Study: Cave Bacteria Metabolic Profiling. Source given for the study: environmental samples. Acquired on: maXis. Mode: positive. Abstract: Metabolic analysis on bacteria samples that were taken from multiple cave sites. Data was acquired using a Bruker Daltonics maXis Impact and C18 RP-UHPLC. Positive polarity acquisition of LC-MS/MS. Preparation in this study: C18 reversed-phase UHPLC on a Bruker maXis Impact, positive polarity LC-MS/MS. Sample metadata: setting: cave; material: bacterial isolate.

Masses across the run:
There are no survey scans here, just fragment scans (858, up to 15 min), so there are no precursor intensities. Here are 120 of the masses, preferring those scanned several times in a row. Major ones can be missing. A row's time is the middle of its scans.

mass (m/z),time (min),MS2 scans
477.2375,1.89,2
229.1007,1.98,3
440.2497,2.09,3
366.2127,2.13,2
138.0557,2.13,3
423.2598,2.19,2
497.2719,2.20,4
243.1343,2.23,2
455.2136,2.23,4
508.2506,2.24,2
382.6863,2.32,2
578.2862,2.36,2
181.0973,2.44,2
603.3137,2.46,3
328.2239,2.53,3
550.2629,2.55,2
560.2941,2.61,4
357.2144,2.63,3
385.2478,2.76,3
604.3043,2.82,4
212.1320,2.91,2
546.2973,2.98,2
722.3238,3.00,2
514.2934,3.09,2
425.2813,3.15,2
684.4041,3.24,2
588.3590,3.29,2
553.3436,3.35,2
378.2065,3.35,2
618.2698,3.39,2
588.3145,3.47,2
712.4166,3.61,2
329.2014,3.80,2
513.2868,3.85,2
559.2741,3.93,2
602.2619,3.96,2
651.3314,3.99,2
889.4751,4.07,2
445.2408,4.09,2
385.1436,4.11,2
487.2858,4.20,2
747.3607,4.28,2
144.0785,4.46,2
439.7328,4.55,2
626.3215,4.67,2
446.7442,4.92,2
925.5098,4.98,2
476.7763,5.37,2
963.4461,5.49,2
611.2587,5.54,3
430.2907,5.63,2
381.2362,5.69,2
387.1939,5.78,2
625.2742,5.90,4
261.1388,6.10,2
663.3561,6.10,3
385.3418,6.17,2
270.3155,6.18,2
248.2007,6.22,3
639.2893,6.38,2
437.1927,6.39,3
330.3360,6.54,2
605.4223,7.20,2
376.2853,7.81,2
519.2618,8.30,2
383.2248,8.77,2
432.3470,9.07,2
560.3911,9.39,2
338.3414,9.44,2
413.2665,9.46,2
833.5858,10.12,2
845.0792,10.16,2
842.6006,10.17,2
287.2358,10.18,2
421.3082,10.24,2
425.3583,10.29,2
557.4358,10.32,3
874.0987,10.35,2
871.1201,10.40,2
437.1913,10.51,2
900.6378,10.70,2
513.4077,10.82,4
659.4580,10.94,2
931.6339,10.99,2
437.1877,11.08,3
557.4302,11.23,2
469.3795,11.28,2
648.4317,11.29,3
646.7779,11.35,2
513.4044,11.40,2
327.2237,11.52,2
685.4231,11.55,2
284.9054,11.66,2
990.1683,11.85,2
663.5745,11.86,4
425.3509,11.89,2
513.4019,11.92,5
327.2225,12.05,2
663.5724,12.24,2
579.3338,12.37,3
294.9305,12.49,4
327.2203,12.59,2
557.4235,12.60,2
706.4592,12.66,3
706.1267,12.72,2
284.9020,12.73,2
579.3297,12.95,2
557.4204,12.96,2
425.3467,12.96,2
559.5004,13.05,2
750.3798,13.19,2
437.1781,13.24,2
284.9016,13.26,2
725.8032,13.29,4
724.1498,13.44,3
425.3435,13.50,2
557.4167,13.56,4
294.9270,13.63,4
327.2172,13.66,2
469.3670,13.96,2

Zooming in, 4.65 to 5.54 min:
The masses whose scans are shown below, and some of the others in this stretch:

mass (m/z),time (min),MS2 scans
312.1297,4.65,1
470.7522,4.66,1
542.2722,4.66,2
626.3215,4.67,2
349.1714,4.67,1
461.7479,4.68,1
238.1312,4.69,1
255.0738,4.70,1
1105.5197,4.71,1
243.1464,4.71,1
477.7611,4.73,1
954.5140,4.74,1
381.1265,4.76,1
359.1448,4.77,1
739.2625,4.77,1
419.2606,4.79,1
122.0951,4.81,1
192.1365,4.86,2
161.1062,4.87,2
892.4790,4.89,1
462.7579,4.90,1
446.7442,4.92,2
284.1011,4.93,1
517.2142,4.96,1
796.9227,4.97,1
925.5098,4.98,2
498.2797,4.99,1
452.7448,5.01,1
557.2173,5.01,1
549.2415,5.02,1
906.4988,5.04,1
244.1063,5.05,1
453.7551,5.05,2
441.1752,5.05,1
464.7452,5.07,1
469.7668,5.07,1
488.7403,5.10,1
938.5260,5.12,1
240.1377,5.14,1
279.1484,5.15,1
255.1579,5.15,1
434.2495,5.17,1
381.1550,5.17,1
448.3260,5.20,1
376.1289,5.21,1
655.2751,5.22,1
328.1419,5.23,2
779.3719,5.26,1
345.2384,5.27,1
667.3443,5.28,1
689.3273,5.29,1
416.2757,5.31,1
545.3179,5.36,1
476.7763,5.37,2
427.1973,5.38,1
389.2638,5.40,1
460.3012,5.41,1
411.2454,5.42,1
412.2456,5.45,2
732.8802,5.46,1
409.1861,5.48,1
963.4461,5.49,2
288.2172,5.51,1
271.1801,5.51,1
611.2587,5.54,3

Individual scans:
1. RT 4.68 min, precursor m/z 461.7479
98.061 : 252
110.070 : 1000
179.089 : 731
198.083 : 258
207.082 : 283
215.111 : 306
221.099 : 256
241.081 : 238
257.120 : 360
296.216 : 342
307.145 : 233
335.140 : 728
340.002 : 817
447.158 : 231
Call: No formula scored well. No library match.

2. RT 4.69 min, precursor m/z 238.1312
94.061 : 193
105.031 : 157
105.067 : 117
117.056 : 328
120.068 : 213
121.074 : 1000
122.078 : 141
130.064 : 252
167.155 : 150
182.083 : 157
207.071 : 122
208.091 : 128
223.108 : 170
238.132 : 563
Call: Composition C15H16N3+; not identified further. A better scan would help confirm this. Some main peaks are unassigned, so the spectrum may be mixed.

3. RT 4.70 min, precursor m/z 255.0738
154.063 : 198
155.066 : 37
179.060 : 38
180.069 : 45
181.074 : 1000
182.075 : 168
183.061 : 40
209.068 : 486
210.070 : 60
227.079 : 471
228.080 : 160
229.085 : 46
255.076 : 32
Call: Best ion formula, uncertain: C14H11N2O3+.

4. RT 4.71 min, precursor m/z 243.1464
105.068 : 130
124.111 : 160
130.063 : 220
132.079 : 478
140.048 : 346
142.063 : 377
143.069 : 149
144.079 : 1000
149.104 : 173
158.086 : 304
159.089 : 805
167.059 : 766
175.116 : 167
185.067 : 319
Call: Best ion formula, uncertain: C15H19N2O+. A better scan would help confirm this. Some main peaks are unassigned, so the spectrum may be mixed.

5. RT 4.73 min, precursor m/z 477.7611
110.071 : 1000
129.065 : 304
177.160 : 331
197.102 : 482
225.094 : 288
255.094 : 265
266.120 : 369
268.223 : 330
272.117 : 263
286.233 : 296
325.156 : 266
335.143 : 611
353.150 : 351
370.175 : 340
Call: No formula scored well. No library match.

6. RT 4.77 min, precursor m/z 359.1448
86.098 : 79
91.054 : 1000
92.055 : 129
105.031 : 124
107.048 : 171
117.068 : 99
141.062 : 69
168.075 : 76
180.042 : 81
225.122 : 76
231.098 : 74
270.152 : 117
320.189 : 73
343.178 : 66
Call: Likely formula C20H22O6 ([M+H]+, ion C20H23O6+). A better scan would help confirm this. Estimated probability 0.87.
Peak formulas, by exact mass:
91.054: C7H7+
107.048: C7H7O+
Candidates for C20H22O6 [M+H]+, with the chance of each:
OCC1OC(c2ccccc2)OC2C(CO)OC(c3ccccc3)OC12, p=0.29
OCC(O)C1OC(c2ccccc2)OC2COC(c3ccccc3)OC21, p=0.22
OC1C(OCc2ccccc2)OC2COC(c3ccccc3)OC2C1O, p=0.03
none of these, p=0.46

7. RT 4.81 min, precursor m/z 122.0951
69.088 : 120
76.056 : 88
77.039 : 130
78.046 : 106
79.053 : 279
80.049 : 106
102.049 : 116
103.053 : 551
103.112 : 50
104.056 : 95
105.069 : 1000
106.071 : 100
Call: Neutral losses: NH3 to 105.069, C3H6 to 80.049. Tentative formulas, best first: C8H12N+, score 0.72. If right, neutral C8H11N, [M+H]+. Assuming C8H12N+: fragment formulas: 105.069 C8H9+, 80.049 C5H6N+, 79.053 C6H7+, 77.039 C6H5+. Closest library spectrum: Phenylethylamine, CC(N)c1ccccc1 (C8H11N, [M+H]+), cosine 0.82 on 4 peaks; too weak to name it.

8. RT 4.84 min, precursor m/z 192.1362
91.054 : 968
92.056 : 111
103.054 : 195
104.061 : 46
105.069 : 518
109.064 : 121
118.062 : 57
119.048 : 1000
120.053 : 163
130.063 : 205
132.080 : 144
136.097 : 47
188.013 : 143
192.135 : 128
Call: Likely formula C12H17NO ([M+H]+, ion C12H18NO+). A better scan would help confirm this. Estimated probability 0.90.
Peak formulas, by exact mass:
91.054: C7H7+
103.054: C8H7+
105.069: C8H9+
109.064: C7H9O+
119.048: C8H7O+
132.080: C9H10N+
Candidates for C12H17NO [M+H]+, with the chance of each:
DEET, CCN(CC)C(=O)c1cccc(C)c1, p=0.20
none of these, p=0.80

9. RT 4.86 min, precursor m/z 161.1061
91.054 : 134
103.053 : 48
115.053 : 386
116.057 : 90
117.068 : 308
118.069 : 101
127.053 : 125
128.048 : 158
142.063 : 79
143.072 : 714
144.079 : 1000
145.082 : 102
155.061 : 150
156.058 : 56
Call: [M+H]+ of C10H12N2, probably Tryptamine, NCCc1c[nH]c2ccccc12. Estimated probability 0.78. Class: Indoles and derivatives. A better scan would help confirm this.
Peak formulas, by exact mass:
91.054: C7H7+
103.053: C8H7+
115.053: C9H7+
117.068: C9H9+
144.079: C10H10N+
Candidates for C10H12N2 [M+H]+, with the chance of each:
Tryptamine, NCCc1c[nH]c2ccccc12, p=0.78
none of these, p=0.22

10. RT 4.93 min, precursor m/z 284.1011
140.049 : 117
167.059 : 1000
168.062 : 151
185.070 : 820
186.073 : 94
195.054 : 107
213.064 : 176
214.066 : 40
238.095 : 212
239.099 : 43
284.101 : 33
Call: [M+H]+ of C15H13N3O3; best candidate, uncertain: 2-(9H-pyrido[3,4-b]indole-3-carbonylamino)propanoic acid, CC(NC(=O)c1cc2c(cn1)[nH]c1ccccc12)C(=O)O. Estimated probability 0.51. Class: Indoles and derivatives.
Peak formulas, by exact mass:
140.049: C10H6N+
167.059: C11H7N2+
185.070: C11H9N2O+
195.054: C12H7N2O+
213.064: C12H9N2O2+
284.101: C15H14N3O3+ (precursor)
Candidates for C15H13N3O3 [M+H]+, with the chance of each:
2-(9H-pyrido[3,4-b]indole-3-carbonylamino)propanoic acid, CC(NC(=O)c1cc2c(cn1)[nH]c1ccccc12)C(=O)O, p=0.51
CC(NC(=O)c1nccc2c1[nH]c1ccccc12)C(=O)O (in silico), p=0.08
none of these, p=0.41

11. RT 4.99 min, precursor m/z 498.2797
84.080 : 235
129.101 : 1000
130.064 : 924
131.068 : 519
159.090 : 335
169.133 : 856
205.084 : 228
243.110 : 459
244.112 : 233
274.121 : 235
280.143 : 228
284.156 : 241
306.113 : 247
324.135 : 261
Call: Fragments with one fitting formula: 84.080 C5H10N+. No formula scored well. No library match.

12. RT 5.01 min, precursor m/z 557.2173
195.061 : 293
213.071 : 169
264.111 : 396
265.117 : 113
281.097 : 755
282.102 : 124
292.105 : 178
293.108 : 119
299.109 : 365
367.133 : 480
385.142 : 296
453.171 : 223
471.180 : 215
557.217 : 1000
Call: [M+Na]+ of C24H38O13, probably CC(O)CC(=O)OC(C)CC(=O)OC(C)CC(=O)OC(C)CC(=O)OC(C)CC(=O)OC(C)CC(=O)O. Estimated probability 0.71. Class: Carboxylic acids and derivatives. A better scan would help confirm this.
Peak formulas, by exact mass:
195.061: C8H12NaO4+
213.071: C17H9+
367.133: C16H24NaO8+
471.180: C20H32NaO11+
557.217: C24H38NaO13+ (precursor)
Candidates for C24H38O13 [M+Na]+, with the chance of each:
CC(O)CC(=O)OC(C)CC(=O)OC(C)CC(=O)OC(C)CC(=O)OC(C)CC(=O)OC(C)CC(=O)O, p=0.71
none of these, p=0.29

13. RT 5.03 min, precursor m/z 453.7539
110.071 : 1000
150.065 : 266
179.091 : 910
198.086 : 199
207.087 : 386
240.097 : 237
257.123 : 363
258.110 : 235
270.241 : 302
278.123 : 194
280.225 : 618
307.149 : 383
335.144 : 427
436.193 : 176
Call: No formula scored well. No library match.

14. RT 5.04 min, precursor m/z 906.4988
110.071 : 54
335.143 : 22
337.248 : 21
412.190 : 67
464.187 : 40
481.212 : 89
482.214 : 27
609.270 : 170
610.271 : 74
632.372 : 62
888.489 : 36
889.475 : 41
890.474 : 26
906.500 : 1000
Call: Tentatively CC(C)CCCCCCCCCC(=O)NC(C(=O)NCC(=O)NC(C)C(=O)NC1COC(=O)C(CCC(N)=O)NC(=O)C(CCC(N)=O)NC(=O)C(Cc2cnc[nH]2)NC1=O)C(C)O or a related isomer (C41H67N11O12, [M+H]+). Estimated probability 0.51. Class: Peptidomimetics.
Peak formulas, by exact mass:
110.071: C5H8N3+
888.489: C41H66N11O11+
889.475: C41H65N10O12+
890.474: C40H64N11O12+
906.500: C41H68N11O12+ (precursor)

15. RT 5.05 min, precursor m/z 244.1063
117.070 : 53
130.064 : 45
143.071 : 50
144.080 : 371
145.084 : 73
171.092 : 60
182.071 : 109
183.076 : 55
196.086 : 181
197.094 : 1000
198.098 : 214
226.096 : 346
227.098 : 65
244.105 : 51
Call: Likely formula C13H13N3O2 ([M+H]+, ion C13H14N3O2+). Estimated probability 0.75.
Peak formulas, by exact mass:
117.070: C9H9+
130.064: C9H8N+
144.080: C10H10N+
171.092: C11H11N2+
182.071: C11H8N3+
196.086: C12H10N3+
226.096: C13H12N3O+

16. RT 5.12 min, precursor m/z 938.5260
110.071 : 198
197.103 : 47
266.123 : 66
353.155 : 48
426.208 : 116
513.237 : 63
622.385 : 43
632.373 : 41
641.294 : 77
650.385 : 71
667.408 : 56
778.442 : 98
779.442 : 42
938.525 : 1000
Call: Likely formula C42H71N11O13 ([M+H]+, ion C42H72N11O13+). Estimated probability 0.83. Class: Polypeptides.
Peak formulas, by exact mass:
110.071: C5H8N3+
938.525: C42H72N11O13+ (precursor)
Candidates for C42H71N11O13 [M+H]+, with the chance of each:
CCCCCCCCCCCCCC(=O)NC(CO)C(=O)NCC(=O)NC(C)C(=O)NC(CO)C(=O)NC(Cc1cnc[nH]1)C(=O)NC(CCC(N)=O)C(=O)NC(CCC(N)=O)C(=O)OC (in silico), p=0.10
none of these, p=0.90

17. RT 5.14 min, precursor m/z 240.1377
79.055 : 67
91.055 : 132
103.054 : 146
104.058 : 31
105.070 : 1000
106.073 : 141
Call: Composition C16H18NO+; not identified further. Estimated probability 1.00.
Peak formulas, by exact mass:
79.055: C6H7+
91.055: C7H7+
103.054: C8H7+
105.070: C8H9+

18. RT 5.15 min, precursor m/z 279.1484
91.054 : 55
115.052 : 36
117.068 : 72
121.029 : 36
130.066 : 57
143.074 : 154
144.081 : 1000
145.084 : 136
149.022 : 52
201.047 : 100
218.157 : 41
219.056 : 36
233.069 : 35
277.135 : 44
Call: [M+H]+ of C18H18N2O; best candidate, uncertain: N-[2-(1H-indol-3-yl)ethyl]-2-phenylacetamide, O=C(Cc1ccccc1)NCCc1c[nH]c2ccccc12. A better scan would help confirm this. Estimated probability 0.65.
Peak formulas, by exact mass:
91.054: C7H7+
117.068: C9H9+
130.066: C9H8N+
144.081: C10H10N+
Candidates for C18H18N2O [M+H]+, with the chance of each:
N-[2-(1H-indol-3-yl)ethyl]-2-phenylacetamide, O=C(Cc1ccccc1)NCCc1c[nH]c2ccccc12, p=0.65
none of these, p=0.35

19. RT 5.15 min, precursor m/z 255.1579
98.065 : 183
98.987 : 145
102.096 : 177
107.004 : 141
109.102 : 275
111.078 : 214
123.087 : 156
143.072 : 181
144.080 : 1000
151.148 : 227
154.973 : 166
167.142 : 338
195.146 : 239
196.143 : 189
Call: Best ion formula, uncertain: C14H23O4+. A better scan would help confirm this. Some main peaks are unassigned, so the spectrum may be mixed.

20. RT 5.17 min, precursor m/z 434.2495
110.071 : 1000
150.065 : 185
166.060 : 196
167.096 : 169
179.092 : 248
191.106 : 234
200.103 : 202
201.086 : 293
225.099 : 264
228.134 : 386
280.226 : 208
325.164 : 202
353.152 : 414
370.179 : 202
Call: No formula scored well. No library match.

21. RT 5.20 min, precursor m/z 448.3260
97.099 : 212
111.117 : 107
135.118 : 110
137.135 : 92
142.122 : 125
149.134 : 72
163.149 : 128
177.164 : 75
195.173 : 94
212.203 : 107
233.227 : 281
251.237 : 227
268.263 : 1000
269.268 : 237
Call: Neutral losses: C6H12O6 to 268.263. Tentative formulas, best first: C23H46NO7+, score 0.57; C30H42NO2+, score 0.10. Assuming C23H46NO7+: assigned product ions: 268.263 C17H34NO+, 251.237 C17H31O+, 233.227 C17H29+, 212.203 C13H26NO+, 195.173 C13H23O+, 177.164 C13H21+, 163.149 C12H19+, 149.134 C11H17+, 135.118 C10H15+, 111.117 C8H15+, 97.099 C7H13+. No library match.

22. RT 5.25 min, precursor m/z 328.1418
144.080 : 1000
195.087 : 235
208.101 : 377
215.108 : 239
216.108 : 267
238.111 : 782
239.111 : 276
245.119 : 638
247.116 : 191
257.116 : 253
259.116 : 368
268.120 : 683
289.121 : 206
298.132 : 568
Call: Neutral losses: CH2O to 298.132, C2H4O2 to 268.120. No formula scored well. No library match.

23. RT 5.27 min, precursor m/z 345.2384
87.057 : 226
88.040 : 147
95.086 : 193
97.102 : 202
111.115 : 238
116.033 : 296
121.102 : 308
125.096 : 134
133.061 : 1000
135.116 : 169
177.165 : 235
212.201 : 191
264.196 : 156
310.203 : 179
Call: Likely formula C17H32N2O5 ([M+H]+, ion C17H33N2O5+). Estimated probability 0.97.
Peak formulas, by exact mass:
87.057: C3H7N2O+
88.040: C3H6NO2+
95.086: C7H11+
97.102: C7H13+
116.033: C4H6NO3+
121.102: C9H13+
125.096: C8H13O+
133.061: C4H9N2O3+
135.116: C10H15+
177.165: C13H21+
212.201: C13H26NO+
264.196: C16H26NO2+
310.203: C17H28NO4+
Candidates for C17H32N2O5 [M+H]+, with the chance of each:
3-hydroxytridecanoyl asparagine, CCCCCCCCCCC(O)CC(=O)NC(CC(N)=O)C(=O)O (in silico), p=0.13
none of these, p=0.87

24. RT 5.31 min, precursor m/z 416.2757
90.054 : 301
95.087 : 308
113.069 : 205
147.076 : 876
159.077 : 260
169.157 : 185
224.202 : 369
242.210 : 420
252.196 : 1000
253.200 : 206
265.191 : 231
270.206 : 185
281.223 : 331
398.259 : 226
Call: Fragments with one fitting formula: 95.087 C7H11+, 90.054 C3H8NO2+. Tentative formulas, best first: C20H38N3O6+, score 0.19. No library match.

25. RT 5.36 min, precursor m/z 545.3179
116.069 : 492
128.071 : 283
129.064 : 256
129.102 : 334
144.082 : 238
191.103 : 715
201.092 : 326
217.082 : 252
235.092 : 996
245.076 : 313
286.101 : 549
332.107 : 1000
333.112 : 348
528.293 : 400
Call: Neutral losses: NH3 to 528.293. Fragments with one fitting formula: 116.069 C5H10NO2+. No formula scored well. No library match.

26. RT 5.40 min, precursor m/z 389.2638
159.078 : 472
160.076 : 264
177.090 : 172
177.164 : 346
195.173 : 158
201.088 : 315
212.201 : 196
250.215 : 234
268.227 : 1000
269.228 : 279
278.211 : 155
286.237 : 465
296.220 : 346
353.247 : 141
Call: Tentative formulas, best first: C19H37N2O6+, score 0.30. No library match.

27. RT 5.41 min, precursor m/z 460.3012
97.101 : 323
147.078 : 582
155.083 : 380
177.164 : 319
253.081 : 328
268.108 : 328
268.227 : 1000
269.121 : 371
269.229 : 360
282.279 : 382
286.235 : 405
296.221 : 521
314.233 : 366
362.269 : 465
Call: Fragments with one fitting formula: 97.101 C7H13+. Tentative formulas, best first: C22H42N3O7+, score 0.11. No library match.

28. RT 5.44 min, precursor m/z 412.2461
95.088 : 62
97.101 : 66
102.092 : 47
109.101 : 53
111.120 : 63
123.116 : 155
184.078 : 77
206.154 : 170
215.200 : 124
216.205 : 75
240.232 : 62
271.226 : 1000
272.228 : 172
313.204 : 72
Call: Composition C18H39NO7P+; not identified further. Estimated probability 0.93. Class: Glycerophospholipids.
Peak formulas, by exact mass:
97.101: C7H13+
102.092: C5H12NO+
109.101: C8H13+
123.116: C9H15+
184.078: C12H10NO+
206.154: C13H20NO+
215.200: C13H27O2+
240.232: C15H30NO+
271.226: C16H31O3+

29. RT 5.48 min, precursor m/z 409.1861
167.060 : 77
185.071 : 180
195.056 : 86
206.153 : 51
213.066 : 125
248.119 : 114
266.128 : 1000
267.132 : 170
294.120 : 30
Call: Tentatively CC(C)C(NC(=O)c1cc2c(cn1)[nH]c1ccccc12)C(=O)N1CCCC1C(=O)O or a related isomer (C22H24N4O4, [M+H]+). Estimated probability 0.62.
Peak formulas, by exact mass:
167.060: C11H7N2+
185.071: C11H9N2O+
195.056: C12H7N2O+
206.153: C13H20NO+
213.066: C12H9N2O2+
248.119: C16H14N3+
266.128: C16H16N3O+

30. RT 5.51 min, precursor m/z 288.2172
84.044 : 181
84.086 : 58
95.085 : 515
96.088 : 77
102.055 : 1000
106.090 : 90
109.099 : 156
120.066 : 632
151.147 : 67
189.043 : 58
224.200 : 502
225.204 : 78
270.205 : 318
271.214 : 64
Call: Composition C15H30NO4+; not identified further. Estimated probability 1.00. Class: Carboxylic acids and derivatives.
Peak formulas, by exact mass:
84.044: C4H6NO+
95.085: C7H11+
102.055: C4H8NO2+
120.066: C4H10NO3+
151.147: C11H19+
224.200: C14H26NO+
270.205: C15H28NO3+

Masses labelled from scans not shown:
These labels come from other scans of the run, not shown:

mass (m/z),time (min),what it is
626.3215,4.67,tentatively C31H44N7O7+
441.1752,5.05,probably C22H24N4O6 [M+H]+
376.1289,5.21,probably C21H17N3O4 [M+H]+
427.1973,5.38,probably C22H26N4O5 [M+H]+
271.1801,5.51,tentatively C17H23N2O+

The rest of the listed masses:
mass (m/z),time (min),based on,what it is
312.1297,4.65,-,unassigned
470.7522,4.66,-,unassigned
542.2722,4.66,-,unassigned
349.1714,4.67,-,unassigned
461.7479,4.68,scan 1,unassigned
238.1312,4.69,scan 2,probably C15H16N3+ (the spectrum may be mixed)
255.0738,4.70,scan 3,tentatively C14H11N2O3+
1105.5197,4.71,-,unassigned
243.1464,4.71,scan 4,tentatively C15H19N2O+ (the spectrum may be mixed)
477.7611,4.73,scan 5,unassigned
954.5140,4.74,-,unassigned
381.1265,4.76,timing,probably [M+Na]+ of the molecule that gives 359.1448 (C20H22O6)
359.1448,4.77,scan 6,probably C20H22O6 [M+H]+
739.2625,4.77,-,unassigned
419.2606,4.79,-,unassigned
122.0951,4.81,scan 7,unassigned
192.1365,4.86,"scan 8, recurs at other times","probably C12H17NO [M+H]+ (perhaps background, or a peak's tail)"
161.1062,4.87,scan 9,"likely Tryptamine, C10H12N2 [M+H]+"
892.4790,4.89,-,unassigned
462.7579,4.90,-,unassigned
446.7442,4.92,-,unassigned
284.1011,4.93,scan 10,"tentatively 2-(9H-pyrido[3,4-b]indole-3-carbonylamino)propanoic acid, C15H13N3O3 [M+H]+"
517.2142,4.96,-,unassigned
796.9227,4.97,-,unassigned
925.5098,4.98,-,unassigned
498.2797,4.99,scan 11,unassigned
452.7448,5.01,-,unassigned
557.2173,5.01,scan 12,"likely CC(O)CC(=O)OC(C)CC(=O)OC(C)CC(=O)OC(C)CC(=O)OC(C)CC(=O)OC(C)CC(=O)O, C24H38O13 [M+Na]+, usually a lab contaminant"
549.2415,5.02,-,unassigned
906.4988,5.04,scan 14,"tentatively CC(C)CCCCCCCCCC(=O)NC(C(=O)NCC(=O)NC(C)C(=O)NC1COC(=O)C(CCC(N)=O)NC(=O)C(CCC(N)=O)NC(=O)C(Cc2cnc[nH]2)NC1=O)C(C)O or an isomer, C41H67N11O12 [M+H]+"
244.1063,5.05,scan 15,probably C13H13N3O2 [M+H]+
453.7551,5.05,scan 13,unassigned
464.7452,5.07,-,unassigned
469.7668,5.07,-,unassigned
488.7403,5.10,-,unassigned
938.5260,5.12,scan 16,probably C42H71N11O13 [M+H]+
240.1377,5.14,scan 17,C16H18NO+
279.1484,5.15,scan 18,"tentatively N-[2-(1H-indol-3-yl)ethyl]-2-phenylacetamide, C18H18N2O [M+H]+"
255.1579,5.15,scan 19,tentatively C14H23O4+ (the spectrum may be mixed)
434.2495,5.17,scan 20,unassigned
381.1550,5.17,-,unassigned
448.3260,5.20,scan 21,unassigned
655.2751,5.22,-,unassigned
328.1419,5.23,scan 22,unassigned
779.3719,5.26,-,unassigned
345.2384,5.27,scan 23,probably C17H32N2O5 [M+H]+
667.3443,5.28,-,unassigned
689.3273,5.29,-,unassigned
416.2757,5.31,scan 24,unassigned
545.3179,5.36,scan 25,unassigned
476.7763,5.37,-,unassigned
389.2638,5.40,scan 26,unassigned
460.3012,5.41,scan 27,unassigned
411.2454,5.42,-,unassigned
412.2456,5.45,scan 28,C18H39NO7P+
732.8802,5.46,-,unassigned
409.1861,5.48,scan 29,"tentatively CC(C)C(NC(=O)c1cc2c(cn1)[nH]c1ccccc12)C(=O)N1CCCC1C(=O)O or an isomer, C22H24N4O4 [M+H]+"
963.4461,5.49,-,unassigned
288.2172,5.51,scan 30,C15H30NO4+
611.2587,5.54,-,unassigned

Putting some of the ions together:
- At 4.77 min, 2 masses probably come from one molecule, C20H22O6: 359.1448 [M+H]+ and 381.1265 [M+Na]+.